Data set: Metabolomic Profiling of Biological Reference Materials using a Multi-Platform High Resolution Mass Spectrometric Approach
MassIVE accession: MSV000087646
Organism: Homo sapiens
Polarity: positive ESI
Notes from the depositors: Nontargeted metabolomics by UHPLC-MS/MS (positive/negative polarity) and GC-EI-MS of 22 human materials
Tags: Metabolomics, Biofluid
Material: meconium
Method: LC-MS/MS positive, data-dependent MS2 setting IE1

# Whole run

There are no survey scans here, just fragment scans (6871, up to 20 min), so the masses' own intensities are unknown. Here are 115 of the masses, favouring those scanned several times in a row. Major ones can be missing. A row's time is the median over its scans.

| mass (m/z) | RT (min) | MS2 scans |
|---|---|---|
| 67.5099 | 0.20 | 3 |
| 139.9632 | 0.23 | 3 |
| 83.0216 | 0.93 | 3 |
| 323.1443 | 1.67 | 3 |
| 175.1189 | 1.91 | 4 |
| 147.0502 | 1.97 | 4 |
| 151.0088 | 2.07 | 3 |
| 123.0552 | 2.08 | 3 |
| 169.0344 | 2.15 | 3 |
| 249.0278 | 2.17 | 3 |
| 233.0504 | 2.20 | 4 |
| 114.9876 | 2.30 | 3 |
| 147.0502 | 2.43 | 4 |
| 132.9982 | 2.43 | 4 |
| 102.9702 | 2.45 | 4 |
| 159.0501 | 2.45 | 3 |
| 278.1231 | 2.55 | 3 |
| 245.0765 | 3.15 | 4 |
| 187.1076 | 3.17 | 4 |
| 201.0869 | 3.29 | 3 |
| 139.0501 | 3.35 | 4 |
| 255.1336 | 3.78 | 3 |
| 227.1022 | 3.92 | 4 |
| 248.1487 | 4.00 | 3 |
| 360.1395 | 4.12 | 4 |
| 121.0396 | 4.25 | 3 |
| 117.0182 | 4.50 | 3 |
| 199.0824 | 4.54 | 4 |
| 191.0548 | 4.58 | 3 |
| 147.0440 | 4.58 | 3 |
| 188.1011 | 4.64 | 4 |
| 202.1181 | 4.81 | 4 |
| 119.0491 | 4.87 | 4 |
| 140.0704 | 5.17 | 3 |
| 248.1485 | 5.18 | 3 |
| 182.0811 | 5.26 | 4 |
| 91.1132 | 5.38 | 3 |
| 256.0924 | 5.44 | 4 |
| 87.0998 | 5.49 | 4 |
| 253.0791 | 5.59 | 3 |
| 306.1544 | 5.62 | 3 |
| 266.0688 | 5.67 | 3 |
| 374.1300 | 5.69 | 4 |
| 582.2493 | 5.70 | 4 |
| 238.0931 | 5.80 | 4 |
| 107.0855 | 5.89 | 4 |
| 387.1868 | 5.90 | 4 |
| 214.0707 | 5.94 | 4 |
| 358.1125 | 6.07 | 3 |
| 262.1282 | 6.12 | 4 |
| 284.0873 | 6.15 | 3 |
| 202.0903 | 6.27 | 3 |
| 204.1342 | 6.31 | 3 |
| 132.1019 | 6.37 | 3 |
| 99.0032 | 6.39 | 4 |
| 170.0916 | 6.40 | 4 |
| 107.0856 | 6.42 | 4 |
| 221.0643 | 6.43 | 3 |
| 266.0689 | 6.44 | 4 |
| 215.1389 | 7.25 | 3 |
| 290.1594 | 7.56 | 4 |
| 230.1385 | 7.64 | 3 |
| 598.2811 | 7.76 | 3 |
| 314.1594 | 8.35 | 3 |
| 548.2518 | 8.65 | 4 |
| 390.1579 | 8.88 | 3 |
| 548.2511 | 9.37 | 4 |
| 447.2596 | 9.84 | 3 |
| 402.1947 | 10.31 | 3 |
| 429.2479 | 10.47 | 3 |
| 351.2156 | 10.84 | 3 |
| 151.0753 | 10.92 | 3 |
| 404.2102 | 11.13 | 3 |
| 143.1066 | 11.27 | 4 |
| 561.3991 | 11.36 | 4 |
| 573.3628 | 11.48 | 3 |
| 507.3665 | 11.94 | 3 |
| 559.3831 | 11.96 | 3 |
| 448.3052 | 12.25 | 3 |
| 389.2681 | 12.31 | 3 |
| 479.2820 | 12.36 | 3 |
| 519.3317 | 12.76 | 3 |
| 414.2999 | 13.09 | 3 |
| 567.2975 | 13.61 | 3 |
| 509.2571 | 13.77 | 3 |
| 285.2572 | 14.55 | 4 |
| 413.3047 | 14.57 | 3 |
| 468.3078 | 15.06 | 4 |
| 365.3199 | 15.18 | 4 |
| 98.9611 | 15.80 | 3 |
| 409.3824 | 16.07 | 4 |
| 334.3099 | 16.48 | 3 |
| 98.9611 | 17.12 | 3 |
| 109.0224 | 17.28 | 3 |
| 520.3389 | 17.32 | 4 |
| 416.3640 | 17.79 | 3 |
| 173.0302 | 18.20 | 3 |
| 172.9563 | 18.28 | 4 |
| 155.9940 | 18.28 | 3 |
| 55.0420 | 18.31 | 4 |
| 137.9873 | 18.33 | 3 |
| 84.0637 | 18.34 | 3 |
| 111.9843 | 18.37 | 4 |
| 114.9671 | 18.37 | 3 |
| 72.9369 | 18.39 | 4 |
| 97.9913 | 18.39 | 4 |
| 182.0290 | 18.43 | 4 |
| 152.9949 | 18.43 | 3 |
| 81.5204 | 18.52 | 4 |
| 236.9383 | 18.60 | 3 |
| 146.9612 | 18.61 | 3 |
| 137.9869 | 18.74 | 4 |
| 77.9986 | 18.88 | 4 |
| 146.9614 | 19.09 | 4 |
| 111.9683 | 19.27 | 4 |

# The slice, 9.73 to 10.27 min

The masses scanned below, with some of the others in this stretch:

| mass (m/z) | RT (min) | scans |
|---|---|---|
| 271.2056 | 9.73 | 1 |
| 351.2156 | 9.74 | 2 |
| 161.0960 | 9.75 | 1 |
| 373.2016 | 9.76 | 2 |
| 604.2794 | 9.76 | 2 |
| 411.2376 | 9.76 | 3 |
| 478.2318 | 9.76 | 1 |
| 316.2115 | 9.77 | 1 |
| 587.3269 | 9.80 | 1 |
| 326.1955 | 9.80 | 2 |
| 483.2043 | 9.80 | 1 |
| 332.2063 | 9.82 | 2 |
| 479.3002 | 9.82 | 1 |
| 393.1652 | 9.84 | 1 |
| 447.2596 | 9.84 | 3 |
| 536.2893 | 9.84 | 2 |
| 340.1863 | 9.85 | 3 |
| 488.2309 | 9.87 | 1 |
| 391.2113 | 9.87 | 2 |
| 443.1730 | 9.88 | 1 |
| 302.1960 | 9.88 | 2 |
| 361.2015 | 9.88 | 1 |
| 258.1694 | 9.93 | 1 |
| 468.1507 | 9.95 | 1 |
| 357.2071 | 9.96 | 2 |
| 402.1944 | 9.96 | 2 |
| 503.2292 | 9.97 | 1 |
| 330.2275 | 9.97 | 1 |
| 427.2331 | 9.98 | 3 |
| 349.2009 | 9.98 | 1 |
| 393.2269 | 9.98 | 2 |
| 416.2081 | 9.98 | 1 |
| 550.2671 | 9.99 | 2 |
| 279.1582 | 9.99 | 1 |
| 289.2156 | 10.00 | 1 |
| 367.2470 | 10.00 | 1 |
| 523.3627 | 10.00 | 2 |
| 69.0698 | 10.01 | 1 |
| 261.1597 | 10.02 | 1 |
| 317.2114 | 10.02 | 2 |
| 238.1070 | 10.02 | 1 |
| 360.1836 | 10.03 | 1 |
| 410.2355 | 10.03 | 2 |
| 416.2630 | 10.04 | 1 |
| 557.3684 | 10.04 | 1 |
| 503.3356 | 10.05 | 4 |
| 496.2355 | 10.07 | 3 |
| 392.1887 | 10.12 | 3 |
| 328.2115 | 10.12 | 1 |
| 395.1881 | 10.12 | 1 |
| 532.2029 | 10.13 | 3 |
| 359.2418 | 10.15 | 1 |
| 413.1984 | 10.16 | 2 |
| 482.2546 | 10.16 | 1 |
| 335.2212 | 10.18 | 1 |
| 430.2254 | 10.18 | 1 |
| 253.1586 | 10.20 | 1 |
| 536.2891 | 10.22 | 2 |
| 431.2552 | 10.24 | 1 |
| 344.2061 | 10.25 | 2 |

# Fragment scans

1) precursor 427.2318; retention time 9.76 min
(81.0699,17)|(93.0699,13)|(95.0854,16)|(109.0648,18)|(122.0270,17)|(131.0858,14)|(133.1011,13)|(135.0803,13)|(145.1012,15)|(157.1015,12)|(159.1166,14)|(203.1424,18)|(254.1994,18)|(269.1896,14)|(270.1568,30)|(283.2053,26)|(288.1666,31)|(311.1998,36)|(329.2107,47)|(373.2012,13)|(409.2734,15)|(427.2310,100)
Precursor loses 3 H2O to 373.2012. Small ions: 159.1166 C12H15+, 157.1015 C12H13+, 145.1012 C11H13+, 135.0803 C9H11O+, 133.1011 C10H13+, 131.0858 C10H11+, 109.0648 C7H9O+, 95.0854 C7H11+, 93.0699 C7H9+, 81.0699 C6H9+. No formula scored well. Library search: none.

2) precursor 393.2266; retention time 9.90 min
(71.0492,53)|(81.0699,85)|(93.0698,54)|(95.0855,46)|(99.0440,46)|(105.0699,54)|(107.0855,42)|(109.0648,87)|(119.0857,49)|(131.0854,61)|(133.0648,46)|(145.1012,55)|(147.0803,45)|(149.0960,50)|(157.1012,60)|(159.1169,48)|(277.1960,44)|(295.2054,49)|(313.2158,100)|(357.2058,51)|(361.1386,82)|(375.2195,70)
The ion is C22H33O6+.
Fragment ions: 71.0492 C4H7O+; 81.0699 C6H9+; 93.0698 C7H9+; 95.0855 C7H11+; 99.0440 C5H7O2+; 105.0699 C8H9+; 107.0855 C8H11+; 109.0648 C7H9O+; 119.0857 C9H11+; 131.0854 C10H11+; 133.0648 C9H9O+; 145.1012 C11H13+; 147.0803 C10H11O+; 149.0960 C10H13O+; 157.1012 C12H13+; 159.1169 C12H15+; 277.1960 C21H25+; 295.2054 C21H27O+; 313.2158 C21H29O2+ (CH4O4 lost); 357.2058 C22H29O4+ (2 H2O lost)

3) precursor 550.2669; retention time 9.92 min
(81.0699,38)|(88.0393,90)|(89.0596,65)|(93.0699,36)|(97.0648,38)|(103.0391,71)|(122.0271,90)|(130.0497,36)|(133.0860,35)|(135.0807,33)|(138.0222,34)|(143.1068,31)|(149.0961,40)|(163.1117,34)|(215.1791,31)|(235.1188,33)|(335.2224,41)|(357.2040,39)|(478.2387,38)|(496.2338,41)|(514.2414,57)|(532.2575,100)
Precursor loses H2O to 532.2575. Small ions: 163.1117 C11H15O+, 149.0961 C10H13O+, 143.1068 C8H15O2+, 135.0807 C9H11O+, 133.0860 C6H13O3+, 130.0497 C5H8NO3+, 103.0391 C4H7O3+, 97.0648 C6H9O+, 93.0699 C7H9+, 89.0596 C4H9O2+, 88.0393 C3H6NO2+, 81.0699 C6H9+. Often a marker: 133.0860 (polyethylene glycol unit), 89.0596 (polyethylene glycol unit); isomers are possible. No formula scored well. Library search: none.

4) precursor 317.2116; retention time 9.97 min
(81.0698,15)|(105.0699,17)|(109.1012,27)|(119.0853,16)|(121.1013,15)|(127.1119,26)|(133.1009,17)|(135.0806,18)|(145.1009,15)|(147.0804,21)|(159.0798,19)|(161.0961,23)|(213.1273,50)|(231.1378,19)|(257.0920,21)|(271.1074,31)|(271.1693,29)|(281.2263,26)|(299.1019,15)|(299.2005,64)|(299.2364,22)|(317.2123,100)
C20H29O3+; most likely C20H28O3 as [M+H]+. No structure assigned.
Fragment ions: 81.0698 C6H9+; 105.0699 C8H9+; 109.1012 C8H13+; 119.0853 C9H11+ (C11H18O3 lost); 121.1013 C9H13+ (C11H16O3 lost); 127.1119 C8H15O+ (C12H14O2 lost); 133.1009 C10H13+ (C10H16O3 lost); 135.0806 C9H11O+ (C11H18O2 lost); 145.1009 C11H13+ (C9H16O3 lost); 147.0804 C10H11O+ (C10H18O2 lost); 159.0798 C11H11O+ (C9H18O2 lost); 161.0961 C11H13O+ (C9H16O2 lost); 213.1273 C15H17O+ (C5H12O2 lost); 231.1378 C15H19O2+ (C5H10O lost); 271.1693 C18H23O2+ (C2H6O lost); 299.2005 C20H27O2+ (H2O lost); 317.2123 C20H29O3+ (precursor)
Chance of each structure for C20H28O3 [M+H]+: Cafestol, CC12CCc3occc3C1CCC13CC(CCC12)C(O)(CO)C3 (23%); hydroxyretinoate, CC(C=CC1=C(C)C(O)CCC1(C)C)=CC=CC(C)=CC(=O)O (13%); other (64%)

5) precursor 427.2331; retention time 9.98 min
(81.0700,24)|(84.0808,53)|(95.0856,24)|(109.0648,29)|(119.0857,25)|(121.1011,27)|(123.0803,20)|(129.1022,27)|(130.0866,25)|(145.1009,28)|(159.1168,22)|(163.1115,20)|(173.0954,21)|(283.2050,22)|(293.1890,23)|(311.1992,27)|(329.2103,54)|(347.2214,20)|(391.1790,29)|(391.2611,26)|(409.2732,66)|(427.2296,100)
Small ions: 163.1115 C11H15O+, 159.1168 C12H15+, 145.1009 C11H13+, 130.0866 C6H12NO2+, 129.1022 C6H13N2O+, 123.0803 C8H11O+, 121.1011 C9H13+, 119.0857 C9H11+, 109.0648 C7H9O+, 95.0856 C7H11+, 84.0808 C5H10N+, 81.0700 C6H9+. Often a marker: 84.0808 (lysine or pipecolate immonium); isomers are possible. No formula scored well. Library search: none.

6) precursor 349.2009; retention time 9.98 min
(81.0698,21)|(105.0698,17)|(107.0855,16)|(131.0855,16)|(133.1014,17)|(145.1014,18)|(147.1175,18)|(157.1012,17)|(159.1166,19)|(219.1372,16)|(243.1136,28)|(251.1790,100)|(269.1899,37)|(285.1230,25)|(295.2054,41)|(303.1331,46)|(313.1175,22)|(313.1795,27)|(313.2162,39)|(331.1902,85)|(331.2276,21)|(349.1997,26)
The ion is C20H29O5+.
Fragment ions: 81.0698 C6H9+; 105.0698 C8H9+; 107.0855 C8H11+; 131.0855 C10H11+; 133.1014 C10H13+; 145.1014 C11H13+; 147.1175 C11H15+; 157.1012 C12H13+ (C8H16O5 lost); 159.1166 C12H15+ (C8H14O5 lost); 219.1372 C14H19O2+ (C6H10O3 lost); 251.1790 C19H23+; 269.1899 C19H25O+ (CH4O4 lost); 313.1795 C20H25O3+ (2 H2O lost); 331.1902 C20H27O4+ (H2O lost); 349.1997 C20H29O5+ (precursor)

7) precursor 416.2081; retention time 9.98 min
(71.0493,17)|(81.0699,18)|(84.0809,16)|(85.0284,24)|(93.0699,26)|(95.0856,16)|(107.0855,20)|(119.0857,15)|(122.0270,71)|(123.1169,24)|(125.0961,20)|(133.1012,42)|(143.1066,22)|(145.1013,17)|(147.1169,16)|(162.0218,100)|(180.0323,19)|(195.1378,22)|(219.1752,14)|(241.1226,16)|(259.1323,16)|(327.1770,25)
Small ions: 147.1169 C11H15+, 145.1013 C11H13+, 143.1066 C8H15O2+, 133.1012 C10H13+, 125.0961 C8H13O+, 123.1169 C9H15+, 119.0857 C9H11+, 107.0855 C8H11+, 95.0856 C7H11+, 93.0699 C7H9+, 85.0284 C4H5O2+, 84.0809 C5H10N+, 81.0699 C6H9+, 71.0493 C4H7O+. Often a marker: 84.0809 (lysine or pipecolate immonium); isomers are possible. No formula scored well. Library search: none.

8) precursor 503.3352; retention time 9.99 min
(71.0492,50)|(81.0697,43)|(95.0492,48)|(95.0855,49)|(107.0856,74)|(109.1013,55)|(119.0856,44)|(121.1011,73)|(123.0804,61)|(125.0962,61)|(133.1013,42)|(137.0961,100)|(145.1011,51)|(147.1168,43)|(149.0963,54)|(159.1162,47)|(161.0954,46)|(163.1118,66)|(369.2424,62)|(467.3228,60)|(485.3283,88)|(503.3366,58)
The ion is C30H47O6+.
Fragment ions: 71.0492 C4H7O+; 81.0697 C6H9+; 95.0492 C6H7O+; 95.0855 C7H11+; 107.0856 C8H11+; 109.1013 C8H13+; 119.0856 C9H11+; 121.1011 C9H13+; 123.0804 C8H11O+; 125.0962 C8H13O+; 133.1013 C10H13+; 137.0961 C9H13O+; 145.1011 C11H13+; 147.1168 C11H15+; 149.0963 C10H13O+; 159.1162 C12H15+; 161.0954 C11H13O+; 163.1118 C11H15O+; 369.2424 C24H33O3+ (C6H14O3 lost); 503.3366 C30H47O6+ (precursor)

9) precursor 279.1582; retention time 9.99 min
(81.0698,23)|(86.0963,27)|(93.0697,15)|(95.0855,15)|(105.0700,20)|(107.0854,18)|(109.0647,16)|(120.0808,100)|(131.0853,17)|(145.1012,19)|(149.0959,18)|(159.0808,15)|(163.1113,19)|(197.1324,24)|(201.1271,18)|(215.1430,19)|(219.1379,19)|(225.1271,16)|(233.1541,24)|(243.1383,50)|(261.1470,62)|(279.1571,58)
Precursor loses H2O to 261.1470, 2 H2O to 243.1383, CH2O2 to 233.1541, CH2O2 + H2O to 215.1430. Small ions: 149.0959 C10H13O+, 145.1012 C11H13+, 131.0853 C10H11+, 120.0808 C8H10N+, 109.0647 C7H9O+, 107.0854 C8H11+, 105.0700 C8H9+, 95.0855 C7H11+, 93.0697 C7H9+, 86.0963 C5H12N+, 81.0698 C6H9+. Often a marker: 120.0808 (phenylalanine immonium), 86.0963 (leucine or isoleucine immonium); isomers are possible. No formula scored well. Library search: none.

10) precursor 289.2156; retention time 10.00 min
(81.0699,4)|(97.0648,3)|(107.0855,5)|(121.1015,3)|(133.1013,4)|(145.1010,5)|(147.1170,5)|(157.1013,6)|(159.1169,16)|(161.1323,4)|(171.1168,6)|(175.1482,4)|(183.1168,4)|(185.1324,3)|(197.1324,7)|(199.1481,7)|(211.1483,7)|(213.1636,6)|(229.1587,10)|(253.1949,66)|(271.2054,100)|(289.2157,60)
The ion is C19H29O2+.
Fragment ions: 81.0699 C6H9+; 107.0855 C8H11+ (C11H18O2 lost); 133.1013 C10H13+ (C9H16O2 lost); 145.1010 C11H13+ (C8H16O2 lost); 147.1170 C11H15+ (C8H14O2 lost); 157.1013 C12H13+ (C7H16O2 lost); 159.1169 C12H15+ (C7H14O2 lost); 171.1168 C13H15+ (C6H14O2 lost); 175.1482 C13H19+ (C6H10O2 lost); 199.1481 C15H19+ (C4H10O2 lost); 211.1483 C16H19+; 213.1636 C16H21+ (C3H8O2 lost); 229.1587 C16H21O+ (C3H8O lost); 253.1949 C19H25+ (2 H2O lost); 271.2054 C19H27O+ (H2O lost); 289.2157 C19H29O2+ (precursor)

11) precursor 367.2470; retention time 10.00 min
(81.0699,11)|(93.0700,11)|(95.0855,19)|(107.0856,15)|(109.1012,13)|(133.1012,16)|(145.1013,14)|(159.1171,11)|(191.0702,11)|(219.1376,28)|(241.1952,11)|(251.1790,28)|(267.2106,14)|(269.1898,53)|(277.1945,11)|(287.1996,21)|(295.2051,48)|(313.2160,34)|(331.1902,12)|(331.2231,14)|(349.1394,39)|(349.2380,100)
The ion is best explained as C21H35O5+.
Fragment ions: 81.0699 C6H9+; 93.0700 C7H9+; 95.0855 C7H11+; 107.0856 C8H11+; 109.1012 C8H13+; 133.1012 C10H13+; 145.1013 C11H13+; 159.1171 C12H15+; 191.0702 C11H11O3+; 219.1376 C14H19O2+ (C7H16O3 lost); 241.1952 C18H25+; 251.1790 C19H23+; 267.2106 C20H27+; 269.1898 C19H25O+; 277.1945 C21H25+; 287.1996 C19H27O2+; 295.2051 C21H27O+; 313.2160 C21H29O2+ (3 H2O lost); 349.2380 C21H33O4+ (H2O lost)

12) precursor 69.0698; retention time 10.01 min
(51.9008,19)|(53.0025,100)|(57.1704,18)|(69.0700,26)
Best ion formula, uncertain: C5H9+. A better scan would help confirm this.

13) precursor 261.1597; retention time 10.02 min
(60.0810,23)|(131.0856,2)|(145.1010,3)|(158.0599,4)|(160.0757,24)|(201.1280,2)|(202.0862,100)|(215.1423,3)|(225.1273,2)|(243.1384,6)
[M]+ of C15H21N2O2; best candidate, uncertain: COC(=O)C(Cc1c[nH]c2ccccc12)[N+](C)(C)C.
Fragment ions: 60.0810 C3H10N+; 158.0599 C10H8NO+ (C5H13NO lost); 160.0757 C10H10NO+ (C5H11NO lost); 202.0862 C12H12NO2+ (C3H9N lost)
Chance of each structure for C15H21N2O2 [M]+: COC(=O)C(Cc1c[nH]c2ccccc12)[N+](C)(C)C (70%); other (30%)

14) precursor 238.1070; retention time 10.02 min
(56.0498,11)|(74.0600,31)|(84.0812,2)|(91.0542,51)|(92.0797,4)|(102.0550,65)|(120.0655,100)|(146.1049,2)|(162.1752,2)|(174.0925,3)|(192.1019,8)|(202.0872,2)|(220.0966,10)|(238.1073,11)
Level 2: C12H15NO4 | [M+H]+ | CC(O)C(NC(=O)Cc1ccccc1)C(=O)O.
Fragment ions: 56.0498 C3H6N+ (C9H10O4 lost); 74.0600 C3H8NO+ (C9H8O3 lost); 91.0542 C7H7+ benzyl/tropylium; 102.0550 C4H8NO2+ (C8H8O2 lost); 120.0655 C4H10NO3+ (piece *NC(C(=O)O)C(C)O); 192.1019 C11H14NO2+ (CH2O2 lost); 202.0872 C12H12NO2+ (2 H2O lost); 220.0966 C12H14NO3+ (H2O lost); 238.1073 C12H16NO4+ (precursor)

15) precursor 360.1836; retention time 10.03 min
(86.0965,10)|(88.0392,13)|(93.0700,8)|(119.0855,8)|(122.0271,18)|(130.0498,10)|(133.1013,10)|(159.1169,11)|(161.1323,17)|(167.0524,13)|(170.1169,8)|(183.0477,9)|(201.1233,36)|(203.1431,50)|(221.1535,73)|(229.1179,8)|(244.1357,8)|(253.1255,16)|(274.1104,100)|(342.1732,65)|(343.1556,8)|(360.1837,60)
C17H30NO5S+; most likely C17H29NO5S as [M+H]+. No structure assigned.
Fragment ions: 86.0965 C5H12N+; 88.0392 C3H6NO2+; 93.0700 C7H9+; 119.0855 C9H11+; 122.0271 C3H8NO2S+; 130.0498 C5H8NO3+; 133.1013 C10H13+; 159.1169 C12H15+; 161.1323 C12H17+ (C5H13NO5S lost); 167.0524 C9H11OS+ (C8H19NO4 lost); 170.1169 C9H16NO2+ (C8H14O3S lost); 183.0477 C9H11O2S+ (C8H19NO3 lost); 203.1431 C14H19O+; 221.1535 C14H21O2+ (C3H9NO3S lost); 244.1357 C12H22NO2S+ (C5H8O3 lost); 253.1255 C14H21O2S+ (C3H9NO3 lost); 274.1104 C12H20NO4S+ (C5H10O lost); 342.1732 C17H28NO4S+ (H2O lost); 360.1837 C17H30NO5S+ (precursor)

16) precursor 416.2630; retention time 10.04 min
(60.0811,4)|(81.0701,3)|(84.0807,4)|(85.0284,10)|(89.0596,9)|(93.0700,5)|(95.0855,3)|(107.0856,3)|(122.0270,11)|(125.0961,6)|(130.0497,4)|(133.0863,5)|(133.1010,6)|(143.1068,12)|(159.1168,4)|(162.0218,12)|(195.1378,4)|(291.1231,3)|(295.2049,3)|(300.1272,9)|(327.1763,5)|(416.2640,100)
Small ions: 159.1168 C12H15+, 143.1068 C8H15O2+, 133.1010 C10H13+, 133.0863 C6H13O3+, 130.0497 C5H8NO3+, 125.0961 C8H13O+, 107.0856 C8H11+, 95.0855 C7H11+, 93.0700 C7H9+, 89.0596 C4H9O2+, 85.0284 C4H5O2+, 84.0807 C5H10N+, 81.0701 C6H9+, 60.0811 C3H10N+. Often a marker: 133.0863 (polyethylene glycol unit), 89.0596 (polyethylene glycol unit), 85.0284 (the acylcarnitine marker); isomers are possible. No formula scored well. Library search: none.

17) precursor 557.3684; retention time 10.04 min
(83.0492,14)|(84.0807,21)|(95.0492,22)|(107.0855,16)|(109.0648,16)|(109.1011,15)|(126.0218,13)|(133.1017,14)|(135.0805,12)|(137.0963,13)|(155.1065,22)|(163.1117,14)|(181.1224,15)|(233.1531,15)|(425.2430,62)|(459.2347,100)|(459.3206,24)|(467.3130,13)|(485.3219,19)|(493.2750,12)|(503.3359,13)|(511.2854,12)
Precursor loses 3 H2O to 503.3359. Small ions: 163.1117 C11H15O+, 155.1065 C9H15O2+, 137.0963 C9H13O+, 135.0805 C9H11O+, 133.1017 C10H13+, 109.1011 C8H13+, 109.0648 C7H9O+, 107.0855 C8H11+, 95.0492 C6H7O+, 84.0807 C5H10N+, 83.0492 C5H7O+. Often a marker: 84.0807 (lysine or pipecolate immonium); isomers are possible. No formula scored well. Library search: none.

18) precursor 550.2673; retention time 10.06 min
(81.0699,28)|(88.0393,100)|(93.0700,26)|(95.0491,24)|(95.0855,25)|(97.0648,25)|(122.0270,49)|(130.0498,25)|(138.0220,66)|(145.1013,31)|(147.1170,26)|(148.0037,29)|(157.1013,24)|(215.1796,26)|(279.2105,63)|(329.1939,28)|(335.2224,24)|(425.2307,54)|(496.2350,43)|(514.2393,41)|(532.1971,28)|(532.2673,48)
Precursor loses 3 H2O to 496.2350. Small ions: 157.1013 C12H13+, 147.1170 C11H15+, 145.1013 C11H13+, 130.0498 C5H8NO3+, 97.0648 C6H9O+, 95.0855 C7H11+, 95.0491 C6H7O+, 93.0700 C7H9+, 88.0393 C3H6NO2+, 81.0699 C6H9+. No formula scored well. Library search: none.

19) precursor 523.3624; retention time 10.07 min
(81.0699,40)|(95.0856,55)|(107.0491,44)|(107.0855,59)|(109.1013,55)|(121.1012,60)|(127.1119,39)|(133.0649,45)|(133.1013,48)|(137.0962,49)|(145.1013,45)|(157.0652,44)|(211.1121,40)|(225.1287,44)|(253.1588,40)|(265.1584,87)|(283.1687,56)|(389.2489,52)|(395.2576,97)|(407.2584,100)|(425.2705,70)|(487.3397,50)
Best ion formula, uncertain: C30H51O7+.
Fragment ions: 81.0699 C6H9+; 95.0856 C7H11+; 107.0491 C7H7O+; 107.0855 C8H11+; 109.1013 C8H13+; 121.1012 C9H13+; 127.1119 C8H15O+; 133.0649 C9H9O+; 133.1013 C10H13+; 137.0962 C9H13O+; 145.1013 C11H13+; 157.0652 C11H9O+; 211.1121 C15H15O+; 253.1588 C18H21O+; 265.1584 C19H21O+; 283.1687 C19H23O2+; 407.2584 C27H35O3+

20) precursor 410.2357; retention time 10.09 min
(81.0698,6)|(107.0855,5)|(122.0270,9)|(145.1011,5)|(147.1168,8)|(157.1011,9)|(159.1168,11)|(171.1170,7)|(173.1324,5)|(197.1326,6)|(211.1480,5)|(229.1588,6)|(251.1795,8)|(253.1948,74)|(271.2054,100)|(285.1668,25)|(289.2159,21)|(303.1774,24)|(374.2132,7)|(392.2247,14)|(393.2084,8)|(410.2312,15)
The ion is C22H36NO4S+.
Fragment ions: 81.0698 C6H9+; 107.0855 C8H11+; 122.0270 C3H8NO2S+; 145.1011 C11H13+; 147.1168 C11H15+; 157.1011 C12H13+; 159.1168 C12H15+; 171.1170 C13H15+; 173.1324 C13H17+; 197.1326 C15H17+; 211.1480 C16H19+; 229.1588 C16H21O+ (C6H15NO3S lost); 251.1795 C19H23+; 253.1948 C19H25+; 271.2054 C19H27O+ (C3H9NO3S lost); 285.1668 C19H25S+; 289.2159 C19H29O2+ (C3H7NO2S lost); 303.1774 C19H27OS+ (C3H9NO3 lost); 392.2247 C22H34NO3S+ (H2O lost); 393.2084 C22H33O4S+ (NH3 lost); 410.2312 C22H36NO4S+ (precursor)

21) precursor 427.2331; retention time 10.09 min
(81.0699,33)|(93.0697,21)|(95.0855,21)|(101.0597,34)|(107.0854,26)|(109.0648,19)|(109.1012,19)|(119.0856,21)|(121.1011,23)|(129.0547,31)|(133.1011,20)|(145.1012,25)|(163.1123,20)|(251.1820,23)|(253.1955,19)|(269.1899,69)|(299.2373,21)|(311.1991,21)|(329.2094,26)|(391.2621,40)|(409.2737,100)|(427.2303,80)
Small ions: 163.1123 C11H15O+, 145.1012 C11H13+, 133.1011 C10H13+, 129.0547 C6H9O3+, 121.1011 C9H13+, 119.0856 C9H11+, 109.1012 C8H13+, 109.0648 C7H9O+, 107.0854 C8H11+, 101.0597 C5H9O2+, 95.0855 C7H11+, 93.0697 C7H9+, 81.0699 C6H9+. No formula scored well. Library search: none.

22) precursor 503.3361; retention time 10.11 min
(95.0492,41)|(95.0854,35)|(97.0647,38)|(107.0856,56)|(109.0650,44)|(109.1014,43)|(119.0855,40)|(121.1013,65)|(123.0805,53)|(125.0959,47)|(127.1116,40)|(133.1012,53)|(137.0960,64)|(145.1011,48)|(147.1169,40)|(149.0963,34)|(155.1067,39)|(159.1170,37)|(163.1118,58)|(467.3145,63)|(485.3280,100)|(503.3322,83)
Precursor loses 2 H2O to 467.3145. Small ions: 163.1118 C11H15O+, 159.1170 C12H15+, 155.1067 C9H15O2+, 149.0963 C10H13O+, 147.1169 C11H15+, 145.1011 C11H13+, 137.0960 C9H13O+, 133.1012 C10H13+, 127.1116 C8H15O+, 125.0959 C8H13O+, 123.0805 C8H11O+, 121.1013 C9H13+, 119.0855 C9H11+, 109.1014 C8H13+, 109.0650 C7H9O+, 107.0856 C8H11+, 97.0647 C6H9O+, 95.0854 C7H11+, 95.0492 C6H7O+. No formula scored well. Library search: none.

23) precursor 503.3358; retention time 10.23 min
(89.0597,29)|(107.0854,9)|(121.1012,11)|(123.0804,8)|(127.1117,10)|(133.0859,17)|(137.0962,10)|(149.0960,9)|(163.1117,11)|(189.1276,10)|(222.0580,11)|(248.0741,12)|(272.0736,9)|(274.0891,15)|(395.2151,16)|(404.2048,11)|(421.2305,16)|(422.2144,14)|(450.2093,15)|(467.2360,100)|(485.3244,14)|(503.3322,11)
Best ion formula, uncertain: C30H47O6+. Much of the strong signal is not assigned to this ion.

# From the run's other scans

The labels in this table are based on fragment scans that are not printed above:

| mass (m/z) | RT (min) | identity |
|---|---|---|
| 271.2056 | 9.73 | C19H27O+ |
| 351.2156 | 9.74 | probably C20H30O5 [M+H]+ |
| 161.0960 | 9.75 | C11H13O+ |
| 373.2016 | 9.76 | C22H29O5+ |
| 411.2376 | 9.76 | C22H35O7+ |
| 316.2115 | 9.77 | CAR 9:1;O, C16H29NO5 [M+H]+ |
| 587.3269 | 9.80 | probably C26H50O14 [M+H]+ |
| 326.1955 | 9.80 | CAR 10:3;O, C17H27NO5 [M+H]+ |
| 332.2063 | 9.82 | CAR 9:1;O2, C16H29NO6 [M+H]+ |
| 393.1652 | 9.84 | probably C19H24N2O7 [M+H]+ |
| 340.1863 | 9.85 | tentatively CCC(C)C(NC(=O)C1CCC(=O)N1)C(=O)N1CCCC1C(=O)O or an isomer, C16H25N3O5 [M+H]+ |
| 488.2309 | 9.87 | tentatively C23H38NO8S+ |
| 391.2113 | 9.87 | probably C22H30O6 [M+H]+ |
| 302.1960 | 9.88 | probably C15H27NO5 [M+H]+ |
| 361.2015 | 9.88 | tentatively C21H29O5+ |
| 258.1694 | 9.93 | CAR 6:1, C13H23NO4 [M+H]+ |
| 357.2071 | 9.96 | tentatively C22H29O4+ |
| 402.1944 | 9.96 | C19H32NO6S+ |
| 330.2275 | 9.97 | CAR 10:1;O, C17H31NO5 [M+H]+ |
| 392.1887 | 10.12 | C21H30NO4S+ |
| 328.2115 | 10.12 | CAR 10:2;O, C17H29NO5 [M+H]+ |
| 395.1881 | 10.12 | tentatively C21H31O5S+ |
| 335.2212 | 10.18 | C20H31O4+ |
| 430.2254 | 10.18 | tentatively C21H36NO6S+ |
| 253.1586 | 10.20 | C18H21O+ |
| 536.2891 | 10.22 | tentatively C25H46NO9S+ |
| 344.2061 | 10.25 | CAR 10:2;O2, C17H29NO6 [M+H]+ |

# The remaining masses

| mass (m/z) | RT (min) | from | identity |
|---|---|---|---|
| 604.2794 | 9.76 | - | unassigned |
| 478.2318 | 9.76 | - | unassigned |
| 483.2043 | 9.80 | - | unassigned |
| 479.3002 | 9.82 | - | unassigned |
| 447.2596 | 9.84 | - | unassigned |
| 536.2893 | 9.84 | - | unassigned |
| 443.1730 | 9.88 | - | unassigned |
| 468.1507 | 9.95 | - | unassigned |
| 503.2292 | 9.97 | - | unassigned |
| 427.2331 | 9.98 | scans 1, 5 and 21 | unassigned |
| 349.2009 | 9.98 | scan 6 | C20H29O5+ |
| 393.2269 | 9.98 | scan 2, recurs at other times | C22H33O6+ (perhaps background, or a peak's tail) |
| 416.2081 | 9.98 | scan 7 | unassigned |
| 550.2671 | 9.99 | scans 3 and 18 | unassigned |
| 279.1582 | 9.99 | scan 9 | unassigned |
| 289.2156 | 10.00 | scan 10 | C19H29O2+ |
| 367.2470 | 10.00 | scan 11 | C21H35O5+ |
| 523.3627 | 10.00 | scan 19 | tentatively C30H51O7+ |
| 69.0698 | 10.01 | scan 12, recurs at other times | tentatively C5H9+ (perhaps background, or a peak's tail) |
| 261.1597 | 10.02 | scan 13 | tentatively COC(=O)C(Cc1c[nH]c2ccccc12)[N+](C)(C)C, C15H21N2O2 [M]+ |
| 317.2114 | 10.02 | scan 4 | probably C20H28O3 [M+H]+ |
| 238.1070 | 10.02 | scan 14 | putatively CC(O)C(NC(=O)Cc1ccccc1)C(=O)O, C12H15NO4 [M+H]+ |
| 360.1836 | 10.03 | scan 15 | probably C17H29NO5S [M+H]+ |
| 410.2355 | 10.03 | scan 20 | C22H36NO4S+ |
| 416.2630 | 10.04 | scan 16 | unassigned |
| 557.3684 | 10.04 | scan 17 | unassigned |
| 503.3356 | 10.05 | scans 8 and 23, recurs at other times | C30H47O6+ (perhaps background, or a peak's tail) |
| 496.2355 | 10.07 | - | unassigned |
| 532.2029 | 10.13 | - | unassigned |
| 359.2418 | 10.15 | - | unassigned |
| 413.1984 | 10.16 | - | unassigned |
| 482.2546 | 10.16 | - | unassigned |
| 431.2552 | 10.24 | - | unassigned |